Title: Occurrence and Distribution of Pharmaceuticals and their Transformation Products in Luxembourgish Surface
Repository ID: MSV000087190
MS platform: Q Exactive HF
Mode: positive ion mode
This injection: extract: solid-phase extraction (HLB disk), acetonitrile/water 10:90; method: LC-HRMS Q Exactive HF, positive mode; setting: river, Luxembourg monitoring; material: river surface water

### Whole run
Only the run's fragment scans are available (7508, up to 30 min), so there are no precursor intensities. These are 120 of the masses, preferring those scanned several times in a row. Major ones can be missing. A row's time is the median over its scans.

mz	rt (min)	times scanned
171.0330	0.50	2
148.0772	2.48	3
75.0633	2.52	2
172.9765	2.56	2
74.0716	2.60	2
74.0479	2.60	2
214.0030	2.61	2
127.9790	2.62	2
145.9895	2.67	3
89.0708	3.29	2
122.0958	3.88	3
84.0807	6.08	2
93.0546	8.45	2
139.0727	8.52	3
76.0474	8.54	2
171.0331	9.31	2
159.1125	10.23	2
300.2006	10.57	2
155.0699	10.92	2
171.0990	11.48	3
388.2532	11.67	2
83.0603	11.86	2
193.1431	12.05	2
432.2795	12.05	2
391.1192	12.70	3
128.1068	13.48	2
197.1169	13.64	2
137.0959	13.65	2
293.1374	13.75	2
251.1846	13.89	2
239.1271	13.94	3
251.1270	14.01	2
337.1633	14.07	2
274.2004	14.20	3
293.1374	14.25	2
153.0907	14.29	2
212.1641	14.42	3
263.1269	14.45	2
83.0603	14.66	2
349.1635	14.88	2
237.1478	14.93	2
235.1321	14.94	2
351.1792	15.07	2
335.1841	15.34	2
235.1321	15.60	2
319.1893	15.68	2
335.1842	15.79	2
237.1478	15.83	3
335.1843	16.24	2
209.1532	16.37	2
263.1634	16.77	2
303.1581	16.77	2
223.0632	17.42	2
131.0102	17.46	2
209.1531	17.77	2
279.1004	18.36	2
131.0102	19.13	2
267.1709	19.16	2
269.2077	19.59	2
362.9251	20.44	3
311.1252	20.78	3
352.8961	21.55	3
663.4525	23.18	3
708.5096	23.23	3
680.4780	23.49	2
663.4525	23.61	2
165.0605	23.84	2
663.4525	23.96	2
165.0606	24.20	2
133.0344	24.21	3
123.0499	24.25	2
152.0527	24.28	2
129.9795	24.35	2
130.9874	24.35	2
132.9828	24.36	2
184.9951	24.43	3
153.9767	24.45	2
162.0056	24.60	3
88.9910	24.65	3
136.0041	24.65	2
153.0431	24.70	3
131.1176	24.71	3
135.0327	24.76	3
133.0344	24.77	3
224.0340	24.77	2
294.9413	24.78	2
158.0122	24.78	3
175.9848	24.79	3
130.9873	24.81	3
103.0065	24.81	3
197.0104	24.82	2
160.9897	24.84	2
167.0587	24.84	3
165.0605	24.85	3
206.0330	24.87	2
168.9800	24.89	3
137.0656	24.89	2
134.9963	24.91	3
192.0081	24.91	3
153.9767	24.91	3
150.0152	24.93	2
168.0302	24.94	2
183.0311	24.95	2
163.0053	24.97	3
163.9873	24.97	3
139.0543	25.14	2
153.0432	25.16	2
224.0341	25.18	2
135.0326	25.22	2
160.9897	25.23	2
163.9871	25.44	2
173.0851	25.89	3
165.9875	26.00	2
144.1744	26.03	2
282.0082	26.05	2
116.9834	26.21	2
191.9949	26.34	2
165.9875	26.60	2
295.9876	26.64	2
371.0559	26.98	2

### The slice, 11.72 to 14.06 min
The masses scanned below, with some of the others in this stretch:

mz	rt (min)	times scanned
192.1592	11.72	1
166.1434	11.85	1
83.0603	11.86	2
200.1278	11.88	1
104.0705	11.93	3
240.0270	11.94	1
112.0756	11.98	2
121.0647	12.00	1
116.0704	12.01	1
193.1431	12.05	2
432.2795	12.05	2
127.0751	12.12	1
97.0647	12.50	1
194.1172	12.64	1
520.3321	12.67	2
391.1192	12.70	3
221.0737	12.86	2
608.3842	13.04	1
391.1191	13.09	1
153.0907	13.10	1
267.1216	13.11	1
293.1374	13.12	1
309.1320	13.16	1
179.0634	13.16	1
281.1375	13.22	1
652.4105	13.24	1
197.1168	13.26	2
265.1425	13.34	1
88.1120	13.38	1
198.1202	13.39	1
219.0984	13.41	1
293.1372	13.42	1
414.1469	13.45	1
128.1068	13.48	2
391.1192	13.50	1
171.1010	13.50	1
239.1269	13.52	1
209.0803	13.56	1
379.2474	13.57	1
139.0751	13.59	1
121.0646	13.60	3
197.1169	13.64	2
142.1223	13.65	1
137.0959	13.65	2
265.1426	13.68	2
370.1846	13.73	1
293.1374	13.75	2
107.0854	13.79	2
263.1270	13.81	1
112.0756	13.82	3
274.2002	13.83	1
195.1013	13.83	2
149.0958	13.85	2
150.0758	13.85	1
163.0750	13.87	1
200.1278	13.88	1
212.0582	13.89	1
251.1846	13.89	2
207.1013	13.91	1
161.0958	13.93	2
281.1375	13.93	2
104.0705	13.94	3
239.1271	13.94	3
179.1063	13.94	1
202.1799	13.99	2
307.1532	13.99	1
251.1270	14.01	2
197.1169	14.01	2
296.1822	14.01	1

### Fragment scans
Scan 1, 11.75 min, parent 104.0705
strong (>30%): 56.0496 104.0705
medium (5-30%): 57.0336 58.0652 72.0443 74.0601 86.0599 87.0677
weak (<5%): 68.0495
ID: Composition C4H10NO2+; not identified further. May be an in-source fragment. (p = 1.00).
Annotated peaks:
- 104.0705 precursor
- 86.0599 C4H8NO+
- 74.0601 C3H8NO+
- 72.0443 C3H6NO+
- 58.0652 C3H8N+
- 57.0336 C3H5O+
- 56.0496 C3H6N+

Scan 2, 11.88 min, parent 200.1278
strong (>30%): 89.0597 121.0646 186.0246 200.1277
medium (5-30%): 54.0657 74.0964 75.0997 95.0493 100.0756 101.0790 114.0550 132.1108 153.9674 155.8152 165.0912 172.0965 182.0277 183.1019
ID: Composition C10H18NO3+; not identified further. (p = 0.99). Class: Phenol ethers.
Annotated peaks:
- 200.1277 precursor
- 183.1019 C10H15O3+
- 172.0965 C8H14NO3+
- 165.0912 C10H13O2+
- 121.0646 C8H9O+
- 95.0493 C6H7O+
- 89.0597 C4H9O2+

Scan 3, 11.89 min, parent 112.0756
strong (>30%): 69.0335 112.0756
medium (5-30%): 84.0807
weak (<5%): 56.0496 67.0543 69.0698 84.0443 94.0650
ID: Composition C6H10NO+; not identified further. (p = 1.00). Class: Pyrrolidines.
Annotated peaks:
- 112.0756 precursor
- 94.0650 C6H8N+
- 84.0807 C5H10N+
- 69.0698 C5H9+
- 69.0335 C4H5O+
- 67.0543 C5H7+
- 56.0496 C3H6N+

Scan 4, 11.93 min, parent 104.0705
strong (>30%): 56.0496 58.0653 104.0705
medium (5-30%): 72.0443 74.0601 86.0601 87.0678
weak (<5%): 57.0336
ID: Composition C4H10NO2+; not identified further. May be an in-source fragment. (p = 1.00).
Annotated peaks:
- 104.0705 precursor
- 86.0601 C4H8NO+
- 74.0601 C3H8NO+
- 72.0443 C3H6NO+
- 58.0653 C3H8N+
- 57.0336 C3H5O+
- 56.0496 C3H6N+

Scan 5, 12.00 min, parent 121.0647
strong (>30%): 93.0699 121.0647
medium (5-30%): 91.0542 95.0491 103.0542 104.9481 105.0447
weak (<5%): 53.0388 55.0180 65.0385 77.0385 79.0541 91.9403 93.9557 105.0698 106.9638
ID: Composition C8H9O+; not identified further. (p = 1.00).
Annotated peaks:
- 121.0647 precursor
- 103.0542 C8H7+
- 95.0491 C6H7O+
- 93.0699 C7H9+
- 91.0542 C7H7+
- 79.0541 C6H7+
- 53.0388 C4H5+

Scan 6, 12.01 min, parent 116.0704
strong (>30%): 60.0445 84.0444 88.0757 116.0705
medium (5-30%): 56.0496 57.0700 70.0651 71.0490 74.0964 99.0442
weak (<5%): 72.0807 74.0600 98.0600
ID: Composition C5H10NO2+; not identified further. (p = 1.00).
Annotated peaks:
- 116.0705 precursor
- 99.0442 C5H7O2+
- 88.0757 C4H10NO+
- 84.0444 C4H6NO+
- 71.0490 C4H7O+
- 70.0651 C4H8N+
- 60.0445 C2H6NO+
- 57.0700 C4H9+
- 56.0496 C3H6N+

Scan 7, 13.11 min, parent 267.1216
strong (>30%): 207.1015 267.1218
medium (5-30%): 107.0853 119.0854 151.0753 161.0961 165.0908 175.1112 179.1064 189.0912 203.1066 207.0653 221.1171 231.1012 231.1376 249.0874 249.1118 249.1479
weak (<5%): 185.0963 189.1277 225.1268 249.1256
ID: Tentative composition C14H19O5+. A better scan would help confirm this. (p = 0.79).
Annotated peaks:
- 267.1218 precursor
- 249.1118 C14H17O4+
- 231.1012 C14H15O3+
- 221.1171 C13H17O3+
- 207.1015 C12H15O3+
- 207.0653 C11H11O4+
- 203.1066 C13H15O2+
- 189.1277 C13H17O+
- 189.0912 C12H13O2+
- 185.0963 C13H13O+
- 179.1064 C11H15O2+
- 175.1112 C12H15O+
- 165.0908 C10H13O2+
- 161.0961 C11H13O+
- 151.0753 C9H11O2+
- 119.0854 C9H11+
- 107.0853 C8H11+

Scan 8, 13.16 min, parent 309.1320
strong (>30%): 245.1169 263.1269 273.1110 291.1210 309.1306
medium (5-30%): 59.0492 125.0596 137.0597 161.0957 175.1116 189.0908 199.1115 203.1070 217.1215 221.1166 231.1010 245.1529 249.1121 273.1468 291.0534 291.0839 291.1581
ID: Precursor loses H2O to 291.1210, 2 H2O to 273.1110, CH2O2 to 263.1269, CH2O2 + H2O to 245.1169. Low-mass fragments fit 125.0596 C7H9O2+, 59.0492 C3H7O+.

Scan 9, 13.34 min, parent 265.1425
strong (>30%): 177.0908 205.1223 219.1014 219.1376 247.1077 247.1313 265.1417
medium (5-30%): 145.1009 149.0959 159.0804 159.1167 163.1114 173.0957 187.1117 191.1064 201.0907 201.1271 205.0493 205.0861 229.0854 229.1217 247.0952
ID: C15H21O4+; most likely C15H20O4 as [M+H]+. No structure assigned. (p = 0.84).
Annotated peaks:
- 265.1417 precursor
- 229.1217 C15H17O2+
- 219.1376 C14H19O2+
- 219.1014 C13H15O3+
- 205.1223 C13H17O2+
- 205.0861 C12H13O3+
- 201.1271 C14H17O+
- 201.0907 C13H13O2+
- 191.1064 C12H15O2+
- 187.1117 C13H15O+
- 177.0908 C11H13O2+
- 173.0957 C12H13O+
- 163.1114 C11H15O+
- 159.1167 C12H15+
- 159.0804 C11H11O+
- 149.0959 C10H13O+
- 145.1009 C11H13+

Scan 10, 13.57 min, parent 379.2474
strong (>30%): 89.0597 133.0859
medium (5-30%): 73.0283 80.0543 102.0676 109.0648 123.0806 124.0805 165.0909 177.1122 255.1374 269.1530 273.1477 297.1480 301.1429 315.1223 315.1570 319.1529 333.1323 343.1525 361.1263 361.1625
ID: Tentative composition C22H35O5+.

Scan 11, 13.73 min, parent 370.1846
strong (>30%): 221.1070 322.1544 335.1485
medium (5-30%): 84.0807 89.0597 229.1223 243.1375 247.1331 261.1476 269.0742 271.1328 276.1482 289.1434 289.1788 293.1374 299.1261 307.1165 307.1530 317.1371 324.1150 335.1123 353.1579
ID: Precursor loses NH3 to 353.1579, H2O + NH3 to 335.1485. Low-mass fragments fit 89.0597 C4H9O2+, 84.0807 C5H10N+.

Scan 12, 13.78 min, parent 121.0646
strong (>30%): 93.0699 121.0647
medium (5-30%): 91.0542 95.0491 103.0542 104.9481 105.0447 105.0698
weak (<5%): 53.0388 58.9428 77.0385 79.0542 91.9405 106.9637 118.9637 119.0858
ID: Composition C8H9O+; not identified further. (p = 1.00).
Annotated peaks:
- 121.0647 precursor
- 103.0542 C8H7+
- 95.0491 C6H7O+
- 93.0699 C7H9+
- 91.0542 C7H7+
- 79.0542 C6H7+
- 53.0388 C4H5+

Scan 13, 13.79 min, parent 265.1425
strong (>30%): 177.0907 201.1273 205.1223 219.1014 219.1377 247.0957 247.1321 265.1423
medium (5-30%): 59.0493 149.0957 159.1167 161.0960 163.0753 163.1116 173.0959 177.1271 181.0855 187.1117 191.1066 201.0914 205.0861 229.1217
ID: Composition C15H21O4+; not identified further. (p = 1.00).
Annotated peaks:
- 265.1423 precursor
- 247.1321 C15H19O3+
- 229.1217 C15H17O2+
- 219.1377 C14H19O2+
- 219.1014 C13H15O3+
- 205.1223 C13H17O2+
- 205.0861 C12H13O3+
- 201.1273 C14H17O+
- 201.0914 C13H13O2+
- 191.1066 C12H15O2+
- 187.1117 C13H15O+
- 181.0855 C10H13O3+
- 177.1271 C12H17O+
- 177.0907 C11H13O2+
- 173.0959 C12H13O+
- 163.1116 C11H15O+
- 163.0753 C10H11O2+
- 161.0960 C11H13O+
- 159.1167 C12H15+
- 149.0957 C10H13O+
- 59.0493 C3H7O+

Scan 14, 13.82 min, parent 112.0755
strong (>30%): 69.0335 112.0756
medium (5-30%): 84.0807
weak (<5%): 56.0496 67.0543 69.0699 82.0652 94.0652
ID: Composition C6H10NO+; not identified further. (p = 1.00). Class: Pyrrolidines.
Annotated peaks:
- 112.0756 precursor
- 84.0807 C5H10N+
- 69.0699 C5H9+
- 69.0335 C4H5O+

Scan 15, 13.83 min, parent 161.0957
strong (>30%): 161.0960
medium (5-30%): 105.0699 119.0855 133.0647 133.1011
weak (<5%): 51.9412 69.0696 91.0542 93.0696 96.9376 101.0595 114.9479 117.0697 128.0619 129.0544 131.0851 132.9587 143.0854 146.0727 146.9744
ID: Composition C11H13O+; not identified further. (p = 1.00).
Annotated peaks:
- 161.0960 precursor
- 143.0854 C11H11+
- 133.1011 C10H13+
- 133.0647 C9H9O+
- 119.0855 C9H11+
- 105.0699 C8H9+
- 91.0542 C7H7+

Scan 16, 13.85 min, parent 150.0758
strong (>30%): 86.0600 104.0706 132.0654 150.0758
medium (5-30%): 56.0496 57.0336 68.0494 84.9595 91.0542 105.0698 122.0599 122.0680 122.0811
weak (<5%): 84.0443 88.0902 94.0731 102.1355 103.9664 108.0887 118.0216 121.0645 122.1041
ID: C5H12NO4+; most likely C5H11NO4 as [M+H]+. No structure assigned. (p = 0.98).
Structure candidates for C5H11NO4 [M+H]+, most likely first:
- N-[1,3-dihydroxy-2-(hydroxymethyl)propan-2-yl]formamide, O=CNC(CO)(CO)CO 0.48
- N-(2,3,4-trihydroxybutyl)formamide, O=CNCC(O)C(O)CO 0.10
- none of these 0.42
Annotated peaks:
- 150.0758 precursor
- 132.0654 C5H10NO3+
- 122.0811 C4H12NO3+
- 104.0706 C4H10NO2+
- 86.0600 C4H8NO+
- 68.0494 C4H6N+
- 57.0336 C3H5O+
- 56.0496 C3H6N+

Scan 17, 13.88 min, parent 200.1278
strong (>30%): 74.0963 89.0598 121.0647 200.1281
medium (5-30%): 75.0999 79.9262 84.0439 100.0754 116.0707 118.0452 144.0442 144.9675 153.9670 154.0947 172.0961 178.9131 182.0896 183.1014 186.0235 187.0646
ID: Composition C10H18NO3+; not identified further. (p = 0.99). Class: Phenol ethers.
Annotated peaks:
- 200.1281 precursor
- 183.1014 C10H15O3+
- 172.0961 C8H14NO3+
- 121.0647 C8H9O+
- 89.0598 C4H9O2+

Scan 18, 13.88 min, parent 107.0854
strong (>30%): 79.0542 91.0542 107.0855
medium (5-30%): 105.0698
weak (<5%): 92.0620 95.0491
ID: Composition C8H11+; not identified further. (p = 1.00).
Structure candidates for C8H12O [M+H-H2O]+, most likely first:
- 2,5-dimethylcyclohexa-2,4-dien-1-ol, CC1=CC=C(C)C(O)C1 0.07
- 1,5-dimethylcyclohexa-2,4-dien-1-ol, CC1=CC=CC(C)(O)C1 0.06
- 1,4-dimethylcyclohexa-2,4-dien-1-ol, CC1=CCC(C)(O)C=C1 0.05
- none of these 0.82
Annotated peaks:
- 107.0855 precursor
- 91.0542 C7H7+
- 79.0542 C6H7+

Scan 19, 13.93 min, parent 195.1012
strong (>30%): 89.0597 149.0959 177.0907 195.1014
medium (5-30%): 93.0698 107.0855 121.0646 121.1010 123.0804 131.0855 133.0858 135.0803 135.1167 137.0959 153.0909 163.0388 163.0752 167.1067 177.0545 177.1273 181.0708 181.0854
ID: Composition C11H15O3+; not identified further. (p = 1.00).
Annotated peaks:
- 195.1014 precursor
- 181.0854 C10H13O3+
- 177.0907 C11H13O2+
- 167.1067 C10H15O2+
- 163.0752 C10H11O2+
- 153.0909 C9H13O2+
- 149.0959 C10H13O+
- 137.0959 C9H13O+
- 135.0803 C9H11O+
- 131.0855 C10H11+
- 123.0804 C8H11O+
- 121.1010 C9H13+
- 121.0646 C8H9O+
- 107.0855 C8H11+
- 93.0698 C7H9+

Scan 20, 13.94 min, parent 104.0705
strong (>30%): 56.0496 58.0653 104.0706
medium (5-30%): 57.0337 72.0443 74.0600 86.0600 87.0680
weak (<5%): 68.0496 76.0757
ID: Composition C4H10NO2+; not identified further. (p = 1.00).
Annotated peaks:
- 104.0706 precursor
- 86.0600 C4H8NO+
- 74.0600 C3H8NO+
- 72.0443 C3H6NO+
- 58.0653 C3H8N+
- 57.0337 C3H5O+
- 56.0496 C3H6N+

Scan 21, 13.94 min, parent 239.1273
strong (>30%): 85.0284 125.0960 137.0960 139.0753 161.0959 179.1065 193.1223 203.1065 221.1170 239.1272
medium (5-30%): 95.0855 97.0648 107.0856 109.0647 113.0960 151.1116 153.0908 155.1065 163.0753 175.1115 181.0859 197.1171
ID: C13H19O4+; most likely C13H18O4 as [M+H]+. No structure assigned. (p = 0.96).
Annotated peaks:
- 239.1272 precursor
- 221.1170 C13H17O3+
- 203.1065 C13H15O2+
- 197.1171 C11H17O3+
- 193.1223 C12H17O2+
- 181.0859 C10H13O3+
- 179.1065 C11H15O2+
- 175.1115 C12H15O+
- 163.0753 C10H11O2+
- 161.0959 C11H13O+
- 155.1065 C9H15O2+
- 153.0908 C9H13O2+
- 151.1116 C10H15O+
- 139.0753 C8H11O2+
- 137.0960 C9H13O+
- 125.0960 C8H13O+
- 113.0960 C7H13O+
- 109.0647 C7H9O+
- 107.0856 C8H11+
- 97.0648 C6H9O+
- 95.0855 C7H11+
- 85.0284 C4H5O2+

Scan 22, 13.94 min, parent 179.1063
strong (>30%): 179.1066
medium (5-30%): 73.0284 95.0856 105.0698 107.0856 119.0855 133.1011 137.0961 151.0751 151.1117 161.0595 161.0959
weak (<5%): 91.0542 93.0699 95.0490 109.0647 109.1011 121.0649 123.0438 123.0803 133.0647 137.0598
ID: Composition C11H15O2+; not identified further. (p = 1.00).
Annotated peaks:
- 179.1066 precursor
- 161.0959 C11H13O+
- 151.1117 C10H15O+
- 151.0751 C9H11O2+
- 137.0961 C9H13O+
- 137.0598 C8H9O2+
- 133.1011 C10H13+
- 133.0647 C9H9O+
- 123.0803 C8H11O+
- 123.0438 C7H7O2+
- 121.0649 C8H9O+
- 119.0855 C9H11+
- 109.1011 C8H13+
- 109.0647 C7H9O+
- 107.0856 C8H11+
- 105.0698 C8H9+
- 95.0856 C7H11+
- 95.0490 C6H7O+
- 93.0699 C7H9+
- 91.0542 C7H7+
- 73.0284 C3H5O2+

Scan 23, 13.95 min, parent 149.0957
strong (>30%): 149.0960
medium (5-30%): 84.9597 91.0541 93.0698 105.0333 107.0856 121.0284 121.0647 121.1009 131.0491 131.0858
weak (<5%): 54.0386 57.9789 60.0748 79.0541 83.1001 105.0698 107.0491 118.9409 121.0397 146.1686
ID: Composition C10H13O+; not identified further. (p = 1.00).
Annotated peaks:
- 149.0960 precursor
- 131.0858 C10H11+
- 121.1009 C9H13+
- 121.0647 C8H9O+
- 107.0856 C8H11+
- 107.0491 C7H7O+
- 105.0698 C8H9+
- 105.0333 C7H5O+
- 93.0698 C7H9+
- 91.0541 C7H7+
- 79.0541 C6H7+

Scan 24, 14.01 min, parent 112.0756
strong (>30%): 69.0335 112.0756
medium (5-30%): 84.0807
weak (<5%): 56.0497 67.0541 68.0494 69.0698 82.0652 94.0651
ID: Composition C6H10NO+; not identified further. (p = 1.00). Class: Pyrrolidines.
Annotated peaks:
- 112.0756 precursor
- 94.0651 C6H8N+
- 84.0807 C5H10N+
- 69.0698 C5H9+
- 69.0335 C4H5O+

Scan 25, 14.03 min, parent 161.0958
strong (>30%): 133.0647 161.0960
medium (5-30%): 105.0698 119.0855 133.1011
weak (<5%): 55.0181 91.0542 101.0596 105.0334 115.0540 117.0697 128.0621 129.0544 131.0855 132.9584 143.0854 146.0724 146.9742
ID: Composition C11H13O+; not identified further. (p = 1.00).
Annotated peaks:
- 161.0960 precursor
- 143.0854 C11H11+
- 133.1011 C10H13+
- 133.0647 C9H9O+
- 119.0855 C9H11+
- 117.0697 C9H9+
- 105.0698 C8H9+
- 91.0542 C7H7+

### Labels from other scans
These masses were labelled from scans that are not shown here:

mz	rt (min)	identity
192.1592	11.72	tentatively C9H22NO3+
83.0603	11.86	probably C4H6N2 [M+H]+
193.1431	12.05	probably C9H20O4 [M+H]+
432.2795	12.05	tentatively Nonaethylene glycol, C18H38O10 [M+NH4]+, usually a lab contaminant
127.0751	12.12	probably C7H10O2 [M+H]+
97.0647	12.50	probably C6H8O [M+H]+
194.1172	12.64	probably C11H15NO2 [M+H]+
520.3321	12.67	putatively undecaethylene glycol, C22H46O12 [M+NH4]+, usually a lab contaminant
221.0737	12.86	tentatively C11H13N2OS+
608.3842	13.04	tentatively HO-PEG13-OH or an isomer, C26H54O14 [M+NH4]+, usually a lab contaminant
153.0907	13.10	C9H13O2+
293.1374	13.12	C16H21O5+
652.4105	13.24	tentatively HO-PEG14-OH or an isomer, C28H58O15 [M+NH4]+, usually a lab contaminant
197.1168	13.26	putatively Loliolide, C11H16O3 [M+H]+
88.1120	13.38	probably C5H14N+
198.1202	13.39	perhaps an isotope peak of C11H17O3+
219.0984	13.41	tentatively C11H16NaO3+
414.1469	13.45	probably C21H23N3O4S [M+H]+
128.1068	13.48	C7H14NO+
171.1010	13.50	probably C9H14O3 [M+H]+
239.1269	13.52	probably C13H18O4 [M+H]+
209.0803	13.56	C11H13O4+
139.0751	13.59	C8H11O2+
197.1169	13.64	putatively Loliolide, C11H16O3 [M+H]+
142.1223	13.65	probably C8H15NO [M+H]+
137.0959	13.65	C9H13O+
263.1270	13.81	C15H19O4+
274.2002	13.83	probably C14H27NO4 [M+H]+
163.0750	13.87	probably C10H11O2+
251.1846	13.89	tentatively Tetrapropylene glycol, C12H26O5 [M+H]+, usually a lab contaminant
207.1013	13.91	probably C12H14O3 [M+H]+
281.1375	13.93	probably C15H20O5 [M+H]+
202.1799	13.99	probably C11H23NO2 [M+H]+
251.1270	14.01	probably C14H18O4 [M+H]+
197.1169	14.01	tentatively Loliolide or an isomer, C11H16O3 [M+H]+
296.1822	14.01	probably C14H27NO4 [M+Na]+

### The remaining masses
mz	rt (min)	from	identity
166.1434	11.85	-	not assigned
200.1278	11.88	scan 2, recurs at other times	C10H18NO3+ (perhaps background, or a peak's tail)
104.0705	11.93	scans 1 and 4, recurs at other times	C4H10NO2+ (perhaps background, or a peak's tail)
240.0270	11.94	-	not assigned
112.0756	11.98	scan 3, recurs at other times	C6H10NO+ (perhaps background, or a peak's tail)
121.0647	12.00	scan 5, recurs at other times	C8H9O+ (perhaps background, or a peak's tail)
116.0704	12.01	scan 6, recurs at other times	C5H10NO2+ (perhaps background, or a peak's tail)
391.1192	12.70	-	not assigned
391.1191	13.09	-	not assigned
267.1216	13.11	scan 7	tentatively C14H19O5+
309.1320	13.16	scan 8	not assigned
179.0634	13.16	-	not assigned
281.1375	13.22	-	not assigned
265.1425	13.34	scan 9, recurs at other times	probably C15H20O4 [M+H]+ (perhaps background, or a peak's tail)
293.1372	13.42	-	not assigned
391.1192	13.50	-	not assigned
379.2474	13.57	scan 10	tentatively C22H35O5+
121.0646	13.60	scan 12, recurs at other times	C8H9O+ (perhaps background, or a peak's tail)
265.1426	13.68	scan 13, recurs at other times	C15H21O4+ (perhaps background, or a peak's tail)
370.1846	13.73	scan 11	not assigned
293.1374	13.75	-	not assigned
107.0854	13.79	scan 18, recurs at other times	C8H11+ (perhaps background, or a peak's tail)
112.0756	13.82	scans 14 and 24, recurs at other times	C6H10NO+ (perhaps background, or a peak's tail)
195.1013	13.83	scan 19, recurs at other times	C11H15O3+ (perhaps background, or a peak's tail)
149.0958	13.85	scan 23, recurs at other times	C10H13O+ (perhaps background, or a peak's tail)
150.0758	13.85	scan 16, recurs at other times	probably C5H11NO4 [M+H]+ (perhaps background, or a peak's tail)
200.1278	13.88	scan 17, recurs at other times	C10H18NO3+ (perhaps background, or a peak's tail)
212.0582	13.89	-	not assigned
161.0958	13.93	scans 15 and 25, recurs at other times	C11H13O+ (perhaps background, or a peak's tail)
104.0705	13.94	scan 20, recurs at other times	C4H10NO2+ (perhaps background, or a peak's tail)
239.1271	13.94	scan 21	probably C13H18O4 [M+H]+
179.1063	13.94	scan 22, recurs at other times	C11H15O2+ (perhaps background, or a peak's tail)
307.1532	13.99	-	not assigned